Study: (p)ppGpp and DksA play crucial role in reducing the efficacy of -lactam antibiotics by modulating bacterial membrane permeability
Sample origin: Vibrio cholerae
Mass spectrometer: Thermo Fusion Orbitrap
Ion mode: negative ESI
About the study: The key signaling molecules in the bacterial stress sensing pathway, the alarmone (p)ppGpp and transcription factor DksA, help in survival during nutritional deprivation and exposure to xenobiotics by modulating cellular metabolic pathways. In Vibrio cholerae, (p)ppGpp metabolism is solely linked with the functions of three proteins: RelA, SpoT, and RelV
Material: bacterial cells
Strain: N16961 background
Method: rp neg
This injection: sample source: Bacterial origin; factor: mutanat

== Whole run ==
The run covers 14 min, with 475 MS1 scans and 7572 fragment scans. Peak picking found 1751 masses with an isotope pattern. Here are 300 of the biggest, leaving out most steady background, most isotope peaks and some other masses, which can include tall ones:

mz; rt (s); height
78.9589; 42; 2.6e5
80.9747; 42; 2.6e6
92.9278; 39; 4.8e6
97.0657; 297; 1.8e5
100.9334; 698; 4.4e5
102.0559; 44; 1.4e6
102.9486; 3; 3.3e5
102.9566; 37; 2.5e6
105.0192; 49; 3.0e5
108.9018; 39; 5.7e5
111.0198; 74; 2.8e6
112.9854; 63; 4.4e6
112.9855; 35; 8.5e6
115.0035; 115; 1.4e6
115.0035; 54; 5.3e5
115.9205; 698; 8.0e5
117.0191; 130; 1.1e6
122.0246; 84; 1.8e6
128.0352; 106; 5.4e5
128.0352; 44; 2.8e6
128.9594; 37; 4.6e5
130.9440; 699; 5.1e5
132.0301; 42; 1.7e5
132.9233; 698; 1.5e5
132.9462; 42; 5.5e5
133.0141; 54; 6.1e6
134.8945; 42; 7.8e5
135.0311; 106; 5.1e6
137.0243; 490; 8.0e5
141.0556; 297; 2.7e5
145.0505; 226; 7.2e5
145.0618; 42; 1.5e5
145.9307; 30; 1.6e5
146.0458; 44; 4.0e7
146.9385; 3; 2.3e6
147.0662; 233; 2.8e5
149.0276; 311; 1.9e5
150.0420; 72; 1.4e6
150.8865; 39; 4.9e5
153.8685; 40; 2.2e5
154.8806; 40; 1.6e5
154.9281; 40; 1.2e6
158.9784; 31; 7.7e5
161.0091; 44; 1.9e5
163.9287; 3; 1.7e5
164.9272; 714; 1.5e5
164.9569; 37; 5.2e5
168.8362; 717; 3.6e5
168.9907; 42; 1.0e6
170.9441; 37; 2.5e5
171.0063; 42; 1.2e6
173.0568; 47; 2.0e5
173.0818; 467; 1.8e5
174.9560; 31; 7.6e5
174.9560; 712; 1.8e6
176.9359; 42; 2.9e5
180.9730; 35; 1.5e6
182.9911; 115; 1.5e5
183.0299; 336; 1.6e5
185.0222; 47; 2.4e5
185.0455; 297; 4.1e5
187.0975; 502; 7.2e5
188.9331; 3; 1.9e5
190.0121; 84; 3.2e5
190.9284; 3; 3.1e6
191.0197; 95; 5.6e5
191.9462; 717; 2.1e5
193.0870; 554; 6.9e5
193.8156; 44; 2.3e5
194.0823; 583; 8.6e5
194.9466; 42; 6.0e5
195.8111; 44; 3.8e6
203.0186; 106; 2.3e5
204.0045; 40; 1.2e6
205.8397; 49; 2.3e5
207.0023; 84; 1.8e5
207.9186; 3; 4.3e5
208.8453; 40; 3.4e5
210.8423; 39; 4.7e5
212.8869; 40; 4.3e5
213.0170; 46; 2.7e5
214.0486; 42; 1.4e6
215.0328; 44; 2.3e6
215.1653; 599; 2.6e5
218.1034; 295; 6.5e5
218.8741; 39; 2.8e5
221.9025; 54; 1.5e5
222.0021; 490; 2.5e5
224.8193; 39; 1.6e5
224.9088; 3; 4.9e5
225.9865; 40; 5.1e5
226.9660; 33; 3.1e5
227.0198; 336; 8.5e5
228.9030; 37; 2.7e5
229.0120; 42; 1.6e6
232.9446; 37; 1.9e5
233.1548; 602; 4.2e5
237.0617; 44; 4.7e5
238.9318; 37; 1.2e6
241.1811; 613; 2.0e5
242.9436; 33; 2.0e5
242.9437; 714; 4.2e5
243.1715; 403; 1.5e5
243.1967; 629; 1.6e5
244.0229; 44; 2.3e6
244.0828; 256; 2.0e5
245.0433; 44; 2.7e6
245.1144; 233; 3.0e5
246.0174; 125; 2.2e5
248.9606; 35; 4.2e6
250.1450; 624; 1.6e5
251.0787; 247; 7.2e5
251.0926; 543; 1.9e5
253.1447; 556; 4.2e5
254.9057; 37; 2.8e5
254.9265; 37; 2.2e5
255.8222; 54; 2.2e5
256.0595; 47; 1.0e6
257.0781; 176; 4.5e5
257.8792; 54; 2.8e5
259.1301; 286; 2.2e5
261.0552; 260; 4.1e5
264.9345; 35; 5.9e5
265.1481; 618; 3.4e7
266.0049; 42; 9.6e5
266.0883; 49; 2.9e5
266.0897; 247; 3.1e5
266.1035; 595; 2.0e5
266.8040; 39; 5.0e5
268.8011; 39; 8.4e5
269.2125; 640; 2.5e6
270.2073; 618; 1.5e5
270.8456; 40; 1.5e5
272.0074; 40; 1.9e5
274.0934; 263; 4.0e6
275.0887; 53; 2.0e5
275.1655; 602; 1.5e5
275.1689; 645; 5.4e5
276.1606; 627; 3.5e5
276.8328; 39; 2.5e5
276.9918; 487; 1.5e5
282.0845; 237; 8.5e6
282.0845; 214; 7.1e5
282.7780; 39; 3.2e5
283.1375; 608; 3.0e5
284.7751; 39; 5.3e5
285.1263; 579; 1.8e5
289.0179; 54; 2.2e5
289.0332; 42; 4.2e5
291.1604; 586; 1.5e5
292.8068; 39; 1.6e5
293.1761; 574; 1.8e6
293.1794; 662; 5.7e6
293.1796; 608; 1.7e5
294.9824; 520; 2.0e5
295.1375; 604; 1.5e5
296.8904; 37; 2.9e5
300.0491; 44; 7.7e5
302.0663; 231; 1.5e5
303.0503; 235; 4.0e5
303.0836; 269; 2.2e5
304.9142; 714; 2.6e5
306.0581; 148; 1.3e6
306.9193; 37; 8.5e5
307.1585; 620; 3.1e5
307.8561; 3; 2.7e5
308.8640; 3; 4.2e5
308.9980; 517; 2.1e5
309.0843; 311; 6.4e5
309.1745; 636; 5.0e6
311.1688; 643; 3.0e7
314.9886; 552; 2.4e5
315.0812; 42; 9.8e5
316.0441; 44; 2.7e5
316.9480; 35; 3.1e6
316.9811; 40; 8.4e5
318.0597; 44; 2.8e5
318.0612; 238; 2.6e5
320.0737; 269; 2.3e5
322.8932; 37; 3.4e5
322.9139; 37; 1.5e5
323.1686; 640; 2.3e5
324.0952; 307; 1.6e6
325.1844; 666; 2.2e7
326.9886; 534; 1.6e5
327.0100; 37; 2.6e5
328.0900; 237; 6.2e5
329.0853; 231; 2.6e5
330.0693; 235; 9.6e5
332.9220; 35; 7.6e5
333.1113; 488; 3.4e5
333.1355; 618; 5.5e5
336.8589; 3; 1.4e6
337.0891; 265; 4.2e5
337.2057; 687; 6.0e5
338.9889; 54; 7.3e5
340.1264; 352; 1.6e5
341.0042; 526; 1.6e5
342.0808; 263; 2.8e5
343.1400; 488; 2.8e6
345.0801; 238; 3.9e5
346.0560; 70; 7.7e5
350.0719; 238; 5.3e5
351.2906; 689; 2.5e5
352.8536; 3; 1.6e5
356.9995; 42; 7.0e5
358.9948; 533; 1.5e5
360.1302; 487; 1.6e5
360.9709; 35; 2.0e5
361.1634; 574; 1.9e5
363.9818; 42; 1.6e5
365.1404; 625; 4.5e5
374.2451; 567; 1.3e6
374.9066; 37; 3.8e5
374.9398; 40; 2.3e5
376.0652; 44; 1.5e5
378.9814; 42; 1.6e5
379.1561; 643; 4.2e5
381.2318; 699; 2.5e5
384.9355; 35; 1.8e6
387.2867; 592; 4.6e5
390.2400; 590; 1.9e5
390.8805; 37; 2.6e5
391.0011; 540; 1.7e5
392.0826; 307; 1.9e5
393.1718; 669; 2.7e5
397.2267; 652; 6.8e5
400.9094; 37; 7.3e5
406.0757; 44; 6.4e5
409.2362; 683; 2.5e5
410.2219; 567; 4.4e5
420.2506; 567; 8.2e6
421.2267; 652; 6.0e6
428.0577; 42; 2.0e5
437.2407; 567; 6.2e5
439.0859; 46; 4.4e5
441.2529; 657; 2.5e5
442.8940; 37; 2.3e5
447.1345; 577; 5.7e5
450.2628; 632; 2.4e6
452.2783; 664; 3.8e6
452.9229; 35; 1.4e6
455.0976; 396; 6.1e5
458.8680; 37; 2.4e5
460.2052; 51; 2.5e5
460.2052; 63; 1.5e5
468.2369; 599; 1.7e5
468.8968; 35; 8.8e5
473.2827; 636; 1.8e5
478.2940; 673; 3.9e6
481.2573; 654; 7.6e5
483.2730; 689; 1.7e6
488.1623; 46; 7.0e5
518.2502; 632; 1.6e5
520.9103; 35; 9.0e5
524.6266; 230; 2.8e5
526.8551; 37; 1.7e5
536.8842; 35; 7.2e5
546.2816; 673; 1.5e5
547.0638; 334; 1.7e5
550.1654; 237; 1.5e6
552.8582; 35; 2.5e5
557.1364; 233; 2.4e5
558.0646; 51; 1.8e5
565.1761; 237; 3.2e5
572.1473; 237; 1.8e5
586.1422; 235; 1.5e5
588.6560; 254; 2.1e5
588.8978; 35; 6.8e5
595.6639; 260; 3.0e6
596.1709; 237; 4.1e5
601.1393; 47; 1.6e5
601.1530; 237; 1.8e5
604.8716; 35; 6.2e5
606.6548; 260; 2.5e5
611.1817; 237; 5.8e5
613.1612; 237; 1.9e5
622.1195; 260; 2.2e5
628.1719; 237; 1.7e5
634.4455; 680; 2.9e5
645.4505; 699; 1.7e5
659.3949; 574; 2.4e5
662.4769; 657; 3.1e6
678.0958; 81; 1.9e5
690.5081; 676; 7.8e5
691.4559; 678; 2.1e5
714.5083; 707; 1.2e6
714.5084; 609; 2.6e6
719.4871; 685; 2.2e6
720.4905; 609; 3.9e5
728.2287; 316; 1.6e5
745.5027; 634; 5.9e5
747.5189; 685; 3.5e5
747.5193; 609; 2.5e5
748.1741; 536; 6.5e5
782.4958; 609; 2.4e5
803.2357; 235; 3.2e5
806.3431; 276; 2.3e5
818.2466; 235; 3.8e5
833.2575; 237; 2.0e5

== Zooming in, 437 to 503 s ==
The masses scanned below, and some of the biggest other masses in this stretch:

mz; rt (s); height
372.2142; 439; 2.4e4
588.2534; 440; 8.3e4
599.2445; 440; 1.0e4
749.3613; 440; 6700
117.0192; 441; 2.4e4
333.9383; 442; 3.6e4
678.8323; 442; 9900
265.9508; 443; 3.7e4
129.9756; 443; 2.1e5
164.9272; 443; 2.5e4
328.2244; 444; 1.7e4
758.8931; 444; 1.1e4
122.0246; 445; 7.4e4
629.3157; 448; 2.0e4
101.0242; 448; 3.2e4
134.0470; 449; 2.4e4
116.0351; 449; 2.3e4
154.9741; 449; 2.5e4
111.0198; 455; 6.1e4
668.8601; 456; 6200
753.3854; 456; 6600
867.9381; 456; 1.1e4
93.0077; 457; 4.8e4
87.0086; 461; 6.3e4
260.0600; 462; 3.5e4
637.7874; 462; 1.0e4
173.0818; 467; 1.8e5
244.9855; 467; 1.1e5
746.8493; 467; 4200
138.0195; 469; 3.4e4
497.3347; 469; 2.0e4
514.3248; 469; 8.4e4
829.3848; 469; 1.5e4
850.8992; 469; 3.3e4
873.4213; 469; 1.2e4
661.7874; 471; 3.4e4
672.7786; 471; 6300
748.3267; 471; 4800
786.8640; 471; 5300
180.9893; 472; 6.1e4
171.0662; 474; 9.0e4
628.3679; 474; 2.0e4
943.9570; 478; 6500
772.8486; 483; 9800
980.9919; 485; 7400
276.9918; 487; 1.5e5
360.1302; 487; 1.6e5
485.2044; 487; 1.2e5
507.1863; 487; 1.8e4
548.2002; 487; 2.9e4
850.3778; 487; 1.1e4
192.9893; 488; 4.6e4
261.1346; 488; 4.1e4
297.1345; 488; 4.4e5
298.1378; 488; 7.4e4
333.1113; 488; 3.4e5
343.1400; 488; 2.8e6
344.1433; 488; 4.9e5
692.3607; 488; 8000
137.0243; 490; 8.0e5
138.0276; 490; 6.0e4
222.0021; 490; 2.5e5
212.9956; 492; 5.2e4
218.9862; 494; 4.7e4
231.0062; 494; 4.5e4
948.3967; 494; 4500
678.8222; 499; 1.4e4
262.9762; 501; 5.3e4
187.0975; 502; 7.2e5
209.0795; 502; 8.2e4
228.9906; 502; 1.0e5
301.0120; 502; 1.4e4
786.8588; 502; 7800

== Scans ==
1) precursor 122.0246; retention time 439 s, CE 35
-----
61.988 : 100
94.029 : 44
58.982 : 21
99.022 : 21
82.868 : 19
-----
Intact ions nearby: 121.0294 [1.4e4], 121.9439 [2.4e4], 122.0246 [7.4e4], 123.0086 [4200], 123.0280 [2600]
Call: Best ion formula, uncertain: C6H4NO2-. This scan alone may not settle the call. Some main peaks are unassigned, so the spectrum may be mixed.

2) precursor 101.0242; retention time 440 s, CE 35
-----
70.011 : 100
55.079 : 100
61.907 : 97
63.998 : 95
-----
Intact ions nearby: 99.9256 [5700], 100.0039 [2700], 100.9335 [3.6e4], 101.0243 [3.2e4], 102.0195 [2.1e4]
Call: Composition C4H5O3-; not identified further. This scan alone may not settle the call. Some main peaks are unassigned, so the spectrum may be mixed. The spectrum may be mixed.

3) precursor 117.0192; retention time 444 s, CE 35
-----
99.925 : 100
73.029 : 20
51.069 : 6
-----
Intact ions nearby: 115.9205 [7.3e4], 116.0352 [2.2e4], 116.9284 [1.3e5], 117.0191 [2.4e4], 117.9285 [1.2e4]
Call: Best ion formula, uncertain: C4H5O4-. This scan alone may not settle the call. Some main peaks are unassigned, so the spectrum may be mixed. The spectrum may be mixed.

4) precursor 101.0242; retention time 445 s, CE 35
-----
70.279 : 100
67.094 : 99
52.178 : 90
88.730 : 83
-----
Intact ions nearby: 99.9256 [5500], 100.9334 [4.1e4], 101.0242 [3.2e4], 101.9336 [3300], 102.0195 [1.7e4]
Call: Composition C4H5O3-; not identified further. This scan alone may not settle the call. Some main peaks are unassigned, so the spectrum may be mixed. The spectrum may be mixed.

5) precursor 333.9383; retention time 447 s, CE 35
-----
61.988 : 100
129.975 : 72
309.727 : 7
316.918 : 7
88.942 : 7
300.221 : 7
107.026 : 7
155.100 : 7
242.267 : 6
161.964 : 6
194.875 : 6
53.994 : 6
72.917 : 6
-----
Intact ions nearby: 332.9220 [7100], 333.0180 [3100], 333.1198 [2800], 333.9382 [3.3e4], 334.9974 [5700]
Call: Probably not a sample metabolite as such: salt cluster ion, C4H4NO11Na4-. This scan alone may not settle the call. (p = 0.93)

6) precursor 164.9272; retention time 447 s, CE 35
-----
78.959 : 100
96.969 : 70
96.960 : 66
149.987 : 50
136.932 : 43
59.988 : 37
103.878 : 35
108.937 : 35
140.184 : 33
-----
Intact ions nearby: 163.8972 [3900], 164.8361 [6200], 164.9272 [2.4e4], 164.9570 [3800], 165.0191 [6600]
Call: Likely inorganic or metal-containing ion. (p = 0.80)

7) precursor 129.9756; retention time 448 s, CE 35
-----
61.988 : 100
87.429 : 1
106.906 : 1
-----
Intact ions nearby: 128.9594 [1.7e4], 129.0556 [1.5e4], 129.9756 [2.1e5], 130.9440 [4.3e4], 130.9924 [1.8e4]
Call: Likely inorganic or metal-containing ion. This scan alone may not settle the call. (p = 0.78)

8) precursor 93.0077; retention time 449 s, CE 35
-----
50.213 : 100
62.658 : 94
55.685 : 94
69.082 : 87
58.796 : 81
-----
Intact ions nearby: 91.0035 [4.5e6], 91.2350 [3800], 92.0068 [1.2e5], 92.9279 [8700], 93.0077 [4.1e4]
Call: Likely inorganic or metal-containing ion. This scan alone may not settle the call. (p = 0.78)

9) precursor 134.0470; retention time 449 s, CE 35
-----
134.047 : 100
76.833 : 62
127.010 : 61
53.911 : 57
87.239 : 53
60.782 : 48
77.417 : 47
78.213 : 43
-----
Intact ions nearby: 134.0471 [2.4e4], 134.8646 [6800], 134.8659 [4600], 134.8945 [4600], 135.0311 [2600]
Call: Best ion formula, uncertain: C5H4N5-. This scan alone may not settle the call. Some main peaks are unassigned, so the spectrum may be mixed.

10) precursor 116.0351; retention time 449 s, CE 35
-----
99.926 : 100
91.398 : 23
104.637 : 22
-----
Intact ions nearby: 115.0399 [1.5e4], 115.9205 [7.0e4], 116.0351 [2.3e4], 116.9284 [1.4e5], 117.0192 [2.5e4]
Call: Composition C4H6NO3-; not identified further. This scan alone may not settle the call. Some main peaks are unassigned, so the spectrum may be mixed. The spectrum may be mixed.

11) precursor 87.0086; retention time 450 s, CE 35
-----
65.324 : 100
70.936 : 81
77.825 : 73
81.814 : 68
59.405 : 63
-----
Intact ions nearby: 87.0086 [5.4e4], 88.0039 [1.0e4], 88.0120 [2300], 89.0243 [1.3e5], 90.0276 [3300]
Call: Composition C3H3O3-; not identified further. May be an in-source fragment. Some main peaks are unassigned, so the spectrum may be mixed.

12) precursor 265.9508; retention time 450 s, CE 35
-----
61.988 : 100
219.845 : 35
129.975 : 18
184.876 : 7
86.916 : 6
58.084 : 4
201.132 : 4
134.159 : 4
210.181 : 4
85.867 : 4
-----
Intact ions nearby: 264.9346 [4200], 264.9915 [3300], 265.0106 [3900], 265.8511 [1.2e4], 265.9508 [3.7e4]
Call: Probably not a sample metabolite as such: salt cluster ion, C3H3NO9Na3-. (p = 0.97)

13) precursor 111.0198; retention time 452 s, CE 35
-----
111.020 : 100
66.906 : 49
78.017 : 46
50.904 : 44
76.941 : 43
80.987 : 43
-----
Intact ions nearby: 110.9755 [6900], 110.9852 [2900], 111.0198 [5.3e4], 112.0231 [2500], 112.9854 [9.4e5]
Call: Likely inorganic or metal-containing ion. (p = 0.65)

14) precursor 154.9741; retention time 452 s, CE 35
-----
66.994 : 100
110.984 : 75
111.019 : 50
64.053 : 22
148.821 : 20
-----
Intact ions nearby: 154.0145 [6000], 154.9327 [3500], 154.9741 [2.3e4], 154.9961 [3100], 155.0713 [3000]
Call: Losses from the precursor: CO2 to 110.984.

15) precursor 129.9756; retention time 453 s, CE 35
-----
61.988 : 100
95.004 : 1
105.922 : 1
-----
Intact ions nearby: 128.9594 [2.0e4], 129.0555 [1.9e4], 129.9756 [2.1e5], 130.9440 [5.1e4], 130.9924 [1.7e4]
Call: Likely inorganic or metal-containing ion. This scan alone may not settle the call. (p = 0.78)

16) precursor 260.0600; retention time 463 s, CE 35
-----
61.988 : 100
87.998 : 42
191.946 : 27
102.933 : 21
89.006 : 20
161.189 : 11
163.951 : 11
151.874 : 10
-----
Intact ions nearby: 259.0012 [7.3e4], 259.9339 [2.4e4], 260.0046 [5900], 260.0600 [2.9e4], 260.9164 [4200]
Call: Formula candidates: C10H14NO5S- 0.81. The spectrum may be mixed.

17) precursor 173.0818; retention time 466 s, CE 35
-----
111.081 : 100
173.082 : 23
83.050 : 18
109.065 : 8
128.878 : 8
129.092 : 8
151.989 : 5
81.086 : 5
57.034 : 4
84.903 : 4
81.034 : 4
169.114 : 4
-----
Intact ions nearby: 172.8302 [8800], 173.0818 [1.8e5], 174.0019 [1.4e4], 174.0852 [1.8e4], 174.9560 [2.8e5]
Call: [M-H]-, C8H14O4, O=C(O)CCCCCCC(=O)O, Suberic acid [level 2] Lipid shorthand: FA 8:1;O2. Compound class: Lipids and lipid-like molecules > Fatty Acyls.
Fragment ions:
  m/z 173.082 C8H13O4- (precursor)
  m/z 129.092 C7H13O2- (loss of CO2)
  m/z 111.081 C7H11O- (loss of CH2O3)
  m/z 109.065 C7H9O- (loss of CH2O2 + H2O)
  m/z 83.050 C5H7O- (loss of C3H6O3)
  m/z 81.034 C5H5O- (loss of C3H8O3)
  m/z 57.034 C3H5O- (loss of C5H8O3)

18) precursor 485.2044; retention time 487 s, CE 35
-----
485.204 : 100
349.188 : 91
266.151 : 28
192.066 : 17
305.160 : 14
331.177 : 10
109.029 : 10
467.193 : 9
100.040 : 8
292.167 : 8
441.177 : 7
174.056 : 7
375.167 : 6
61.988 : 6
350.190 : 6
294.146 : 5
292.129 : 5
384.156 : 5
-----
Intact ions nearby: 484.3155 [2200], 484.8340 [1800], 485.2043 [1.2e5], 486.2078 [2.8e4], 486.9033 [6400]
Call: Ion C24H29N4O7-, likely [M-H]- of C24H30N4O7; structure open. (p = 0.97). Likely class: Benzene and substituted derivatives.
Candidates for C24H30N4O7 [M-H]-, with the chance of each:
  CC1OC(c2cccc(O)c2O)=NC1C(=O)NCCCNCCCNC(=O)c1cccc(O)c1O (in silico), p=0.22
  CC1OC(c2ccc(O)c(O)c2)=NC1C(=O)NCCCNCCCNC(=O)c1cccc(O)c1O, p=0.05
  other, p=0.73
Fragment ions:
  m/z 485.204 C24H29N4O7- (precursor)
  m/z 467.193 C24H27N4O6- (loss of H2O)
  m/z 441.177 C22H25N4O6- (loss of C2H4O)
  m/z 384.156 C20H22N3O5- (loss of C4H7NO2)
  m/z 375.167 C18H23N4O5- (loss of C6H6O2)
  m/z 349.188 C17H25N4O4- (loss of C7H4O3)
  m/z 331.177 C17H23N4O3- (loss of C7H6O4)
  m/z 294.146 C14H20N3O4- (loss of C10H9NO3)
  m/z 292.167 C15H22N3O3- (loss of C9H7NO4)
  m/z 292.129 C14H18N3O4- (loss of C10H11NO3)
  m/z 266.151 C13H20N3O3-
  m/z 192.066 C10H10NO3-
  m/z 174.056 C10H8NO2-
  m/z 109.029 C6H5O2-
  m/z 100.040 C4H6NO2-

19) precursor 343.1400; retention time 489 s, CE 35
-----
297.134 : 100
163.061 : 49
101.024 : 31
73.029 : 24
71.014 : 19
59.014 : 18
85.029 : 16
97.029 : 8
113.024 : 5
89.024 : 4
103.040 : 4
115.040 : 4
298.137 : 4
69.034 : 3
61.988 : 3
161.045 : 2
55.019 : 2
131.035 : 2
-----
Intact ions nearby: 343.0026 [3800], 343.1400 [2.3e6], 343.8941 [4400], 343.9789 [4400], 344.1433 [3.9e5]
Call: Composition C16H23O8-; not identified further. (p = 1.00).
Fragment ions:
  m/z 297.134 C15H21O6- (loss of CH2O2)
  m/z 163.061 C6H11O5- (loss of C10H12O3)
  m/z 115.040 C5H7O3-
  m/z 113.024 C5H5O3-
  m/z 103.040 C4H7O3-
  m/z 101.024 C4H5O3-
  m/z 97.029 C5H5O2-
  m/z 89.024 C3H5O3-
  m/z 85.029 C4H5O2-
  m/z 73.029 C3H5O2-
  m/z 71.014 C3H3O2-
  m/z 59.014 C2H3O2-

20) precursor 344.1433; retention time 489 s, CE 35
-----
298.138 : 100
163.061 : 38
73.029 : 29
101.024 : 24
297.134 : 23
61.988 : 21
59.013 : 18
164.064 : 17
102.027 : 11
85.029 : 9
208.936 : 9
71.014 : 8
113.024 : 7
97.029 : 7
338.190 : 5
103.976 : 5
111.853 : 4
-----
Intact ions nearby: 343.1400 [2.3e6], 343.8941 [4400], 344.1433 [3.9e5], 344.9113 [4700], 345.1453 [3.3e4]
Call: Best ion formula, uncertain: C16H23O8-. The selected precursor is its M+1 isotope peak.

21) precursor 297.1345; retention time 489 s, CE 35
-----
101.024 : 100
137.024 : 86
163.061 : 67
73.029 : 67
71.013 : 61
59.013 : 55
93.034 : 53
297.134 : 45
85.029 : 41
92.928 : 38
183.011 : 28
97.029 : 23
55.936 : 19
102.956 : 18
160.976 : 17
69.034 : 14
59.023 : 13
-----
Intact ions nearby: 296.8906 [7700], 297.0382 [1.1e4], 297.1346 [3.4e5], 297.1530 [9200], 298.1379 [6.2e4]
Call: Comes out with scan 19, and the two masses fit one molecule, C15H22O6, as [M+HCOO]- there and [M-H]- here. So this ion is probably C15H21O6-.
Fragment ions:
  m/z 297.134 C15H21O6- (precursor)
  m/z 163.061 C6H11O5- (loss of C9H10O)
  m/z 137.024 C7H5O3- (loss of C8H16O3)
  m/z 101.024 C4H5O3- (loss of C11H16O3)
  m/z 97.029 C5H5O2-
  m/z 93.034 C6H5O-
  m/z 85.029 C4H5O2-
  m/z 73.029 C3H5O2-
  m/z 71.013 C3H3O2-
  m/z 69.034 C4H5O-
  m/z 59.013 C2H3O2-

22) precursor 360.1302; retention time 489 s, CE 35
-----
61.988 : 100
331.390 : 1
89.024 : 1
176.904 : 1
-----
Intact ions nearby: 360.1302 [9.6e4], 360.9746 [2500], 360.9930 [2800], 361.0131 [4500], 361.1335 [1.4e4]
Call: Elutes with scan 19, and the two masses fit one molecule, C15H22O6, as [M+HCOO]- there and [M+NO3]- here. That would make the ion C15H22NO9-.

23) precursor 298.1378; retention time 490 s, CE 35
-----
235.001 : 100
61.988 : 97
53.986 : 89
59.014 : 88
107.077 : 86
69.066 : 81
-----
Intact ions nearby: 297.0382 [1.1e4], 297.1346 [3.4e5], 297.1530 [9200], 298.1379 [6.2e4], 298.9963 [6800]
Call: Composition C15H21O6-; not identified further. The selected precursor is its M+1 isotope peak.

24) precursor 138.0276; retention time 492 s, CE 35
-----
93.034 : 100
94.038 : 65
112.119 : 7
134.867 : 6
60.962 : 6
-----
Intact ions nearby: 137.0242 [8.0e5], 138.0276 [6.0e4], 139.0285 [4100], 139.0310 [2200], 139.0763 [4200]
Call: Ion C7H5O3-, likely [M-H]- of C7H6O3; structure open. The selected precursor is its M+1 isotope peak. (p = 0.89)

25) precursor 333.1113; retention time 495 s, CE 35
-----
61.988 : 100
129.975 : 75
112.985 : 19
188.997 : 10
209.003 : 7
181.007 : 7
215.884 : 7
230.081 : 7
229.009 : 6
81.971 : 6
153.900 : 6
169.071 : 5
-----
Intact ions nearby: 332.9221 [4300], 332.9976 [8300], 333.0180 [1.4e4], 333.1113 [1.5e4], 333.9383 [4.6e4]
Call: Appears at about the same time as scan 19, and together they fit one molecule, C15H22O6, as [M+HCOO]- there and [M+Cl]- here. That would make the ion C15H22ClO6-.

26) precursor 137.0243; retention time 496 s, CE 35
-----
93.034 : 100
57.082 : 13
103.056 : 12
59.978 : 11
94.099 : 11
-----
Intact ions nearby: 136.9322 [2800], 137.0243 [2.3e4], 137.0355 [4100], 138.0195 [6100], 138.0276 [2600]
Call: Ion C7H5O3-, likely [M-H]- of C7H6O3; structure open. (p = 0.90).
Candidates for C7H6O3 [M-H]-, with the chance of each:
  Salicylic acid, O=C(O)c1ccccc1O, p=0.34
  4-Hydroxybenzoic acid, O=C(O)c1ccc(O)cc1, p=0.03
  other, p=0.63
Fragment ions:
  m/z 93.034 C6H5O- (loss of CO2)

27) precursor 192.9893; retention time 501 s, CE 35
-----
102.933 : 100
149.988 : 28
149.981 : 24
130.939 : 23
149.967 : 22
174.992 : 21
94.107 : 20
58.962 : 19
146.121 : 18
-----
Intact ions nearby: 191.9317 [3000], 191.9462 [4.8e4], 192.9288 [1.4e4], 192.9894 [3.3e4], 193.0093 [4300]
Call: Likely inorganic or metal-containing ion. (p = 0.80)

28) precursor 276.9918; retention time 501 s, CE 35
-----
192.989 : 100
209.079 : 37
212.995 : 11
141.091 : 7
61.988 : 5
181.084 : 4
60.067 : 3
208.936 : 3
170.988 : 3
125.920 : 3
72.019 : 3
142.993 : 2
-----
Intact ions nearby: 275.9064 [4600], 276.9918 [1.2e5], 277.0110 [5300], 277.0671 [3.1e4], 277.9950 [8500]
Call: Ion C6H4F6NaO4-, likely [M-H+HCOONa]- of C5H4F6O2; structure open. Another ion of the same compound would help confirm this. (p = 0.90).
Fragment ions:
  m/z 212.995 C5H3F5NaO2- (loss of CHFO2)
  m/z 192.989 C5H2F4NaO2- (loss of CH2F2O2)

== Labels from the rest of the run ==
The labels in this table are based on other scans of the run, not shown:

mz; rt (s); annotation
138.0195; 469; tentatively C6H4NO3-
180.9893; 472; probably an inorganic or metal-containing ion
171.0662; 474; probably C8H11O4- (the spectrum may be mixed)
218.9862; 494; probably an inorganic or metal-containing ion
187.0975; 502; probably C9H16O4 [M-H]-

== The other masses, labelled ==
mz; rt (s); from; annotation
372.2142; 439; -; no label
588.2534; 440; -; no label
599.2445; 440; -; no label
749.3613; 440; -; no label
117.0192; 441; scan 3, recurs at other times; tentatively C4H5O4- (the spectrum may be mixed) (perhaps background, or a peak's tail)
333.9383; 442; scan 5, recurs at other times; probably a salt cluster ion (perhaps background, or a peak's tail)
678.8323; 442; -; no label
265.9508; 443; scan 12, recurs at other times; probably a salt cluster ion (perhaps background, or a peak's tail)
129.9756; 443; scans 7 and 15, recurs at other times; probably an inorganic or metal-containing ion (perhaps background, or a peak's tail)
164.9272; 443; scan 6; probably an inorganic or metal-containing ion
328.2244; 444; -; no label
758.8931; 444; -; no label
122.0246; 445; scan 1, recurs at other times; tentatively C6H4NO2- (the spectrum may be mixed) (perhaps background, or a peak's tail)
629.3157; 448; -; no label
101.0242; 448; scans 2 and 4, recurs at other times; probably C4H5O3- (the spectrum may be mixed) (perhaps background, or a peak's tail)
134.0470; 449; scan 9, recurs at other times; tentatively C5H4N5- (the spectrum may be mixed) (perhaps background, or a peak's tail)
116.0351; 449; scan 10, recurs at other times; probably C4H6NO3- (the spectrum may be mixed) (perhaps background, or a peak's tail)
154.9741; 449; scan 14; no label
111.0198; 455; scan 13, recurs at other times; probably an inorganic or metal-containing ion (perhaps background, or a peak's tail)
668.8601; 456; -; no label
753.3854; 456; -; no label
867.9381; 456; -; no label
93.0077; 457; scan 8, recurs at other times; probably an inorganic or metal-containing ion (perhaps background, or a peak's tail)
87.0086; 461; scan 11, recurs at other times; probably C3H3O3- (the spectrum may be mixed) (perhaps background, or a peak's tail)
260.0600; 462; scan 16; no label
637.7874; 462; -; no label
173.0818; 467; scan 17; putatively Suberic acid, C8H14O4 [M-H]-
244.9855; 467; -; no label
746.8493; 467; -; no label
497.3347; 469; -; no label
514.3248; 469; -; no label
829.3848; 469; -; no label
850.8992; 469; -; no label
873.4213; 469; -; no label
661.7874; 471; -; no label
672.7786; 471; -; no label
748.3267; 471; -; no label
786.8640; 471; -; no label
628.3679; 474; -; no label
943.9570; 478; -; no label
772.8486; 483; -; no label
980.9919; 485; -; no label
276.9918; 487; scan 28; probably C5H4F6O2 [M-H+HCOONa]-
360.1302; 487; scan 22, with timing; probably [M+NO3]- of the molecule that gives 343.1400 (C15H22O6)
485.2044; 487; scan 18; probably C24H30N4O7 [M-H]-
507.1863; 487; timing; probably [M+Na-2H]- of the molecule that gives 485.2044 (C24H30N4O7)
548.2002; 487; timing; probably [M+NO3]- of the molecule that gives 485.2044 (C24H30N4O7)
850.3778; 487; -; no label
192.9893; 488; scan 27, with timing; probably an in-source fragment of the molecule that gives 276.9918 (C5H4F6O2)
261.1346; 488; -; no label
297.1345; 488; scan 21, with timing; probably [M-H]- of the molecule that gives 343.1400 (C15H22O6)
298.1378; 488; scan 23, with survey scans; probably an isotope peak of 297.1345
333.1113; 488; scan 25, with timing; probably [M+Cl]- of the molecule that gives 343.1400 (C15H22O6)
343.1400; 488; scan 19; C16H23O8-, which with 297.1345, 333.1113 and 360.1302 fits [M+HCOO]- of C15H22O6
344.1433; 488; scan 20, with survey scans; probably an isotope peak of 343.1400
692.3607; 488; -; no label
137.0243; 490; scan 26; probably C7H6O3 [M-H]-
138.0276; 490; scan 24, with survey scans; probably an isotope peak of 137.0243
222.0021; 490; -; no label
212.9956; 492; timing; probably an in-source fragment of the molecule that gives 276.9918 (C5H4F6O2)
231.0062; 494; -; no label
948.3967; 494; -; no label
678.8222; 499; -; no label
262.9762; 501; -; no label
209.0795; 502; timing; probably [M+Na-2H]- of the molecule that gives 187.0975 (C9H16O4)
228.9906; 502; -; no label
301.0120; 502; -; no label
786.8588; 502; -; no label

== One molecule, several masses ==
- At 487 s, 3 masses probably come from one molecule, C5H4F6O2: 276.9918 [M-H+HCOONa]-, 192.9893 fragment and 212.9956 fragment.
- At 487 s, 3 masses probably come from one molecule, C24H30N4O7: 485.2044 [M-H]-, 548.2002 [M+NO3]- and 507.1863 [M+Na-2H]-.
- At 488 s, 4 masses probably come from one molecule, C15H22O6: 343.1400 [M+HCOO]-, 297.1345 [M-H]-, 333.1113 [M+Cl]- and 360.1302 [M+NO3]-.
- At 502 s, 2 masses probably come from one molecule, C9H16O4: 187.0975 [M-H]- and 209.0795 [M+Na-2H]-.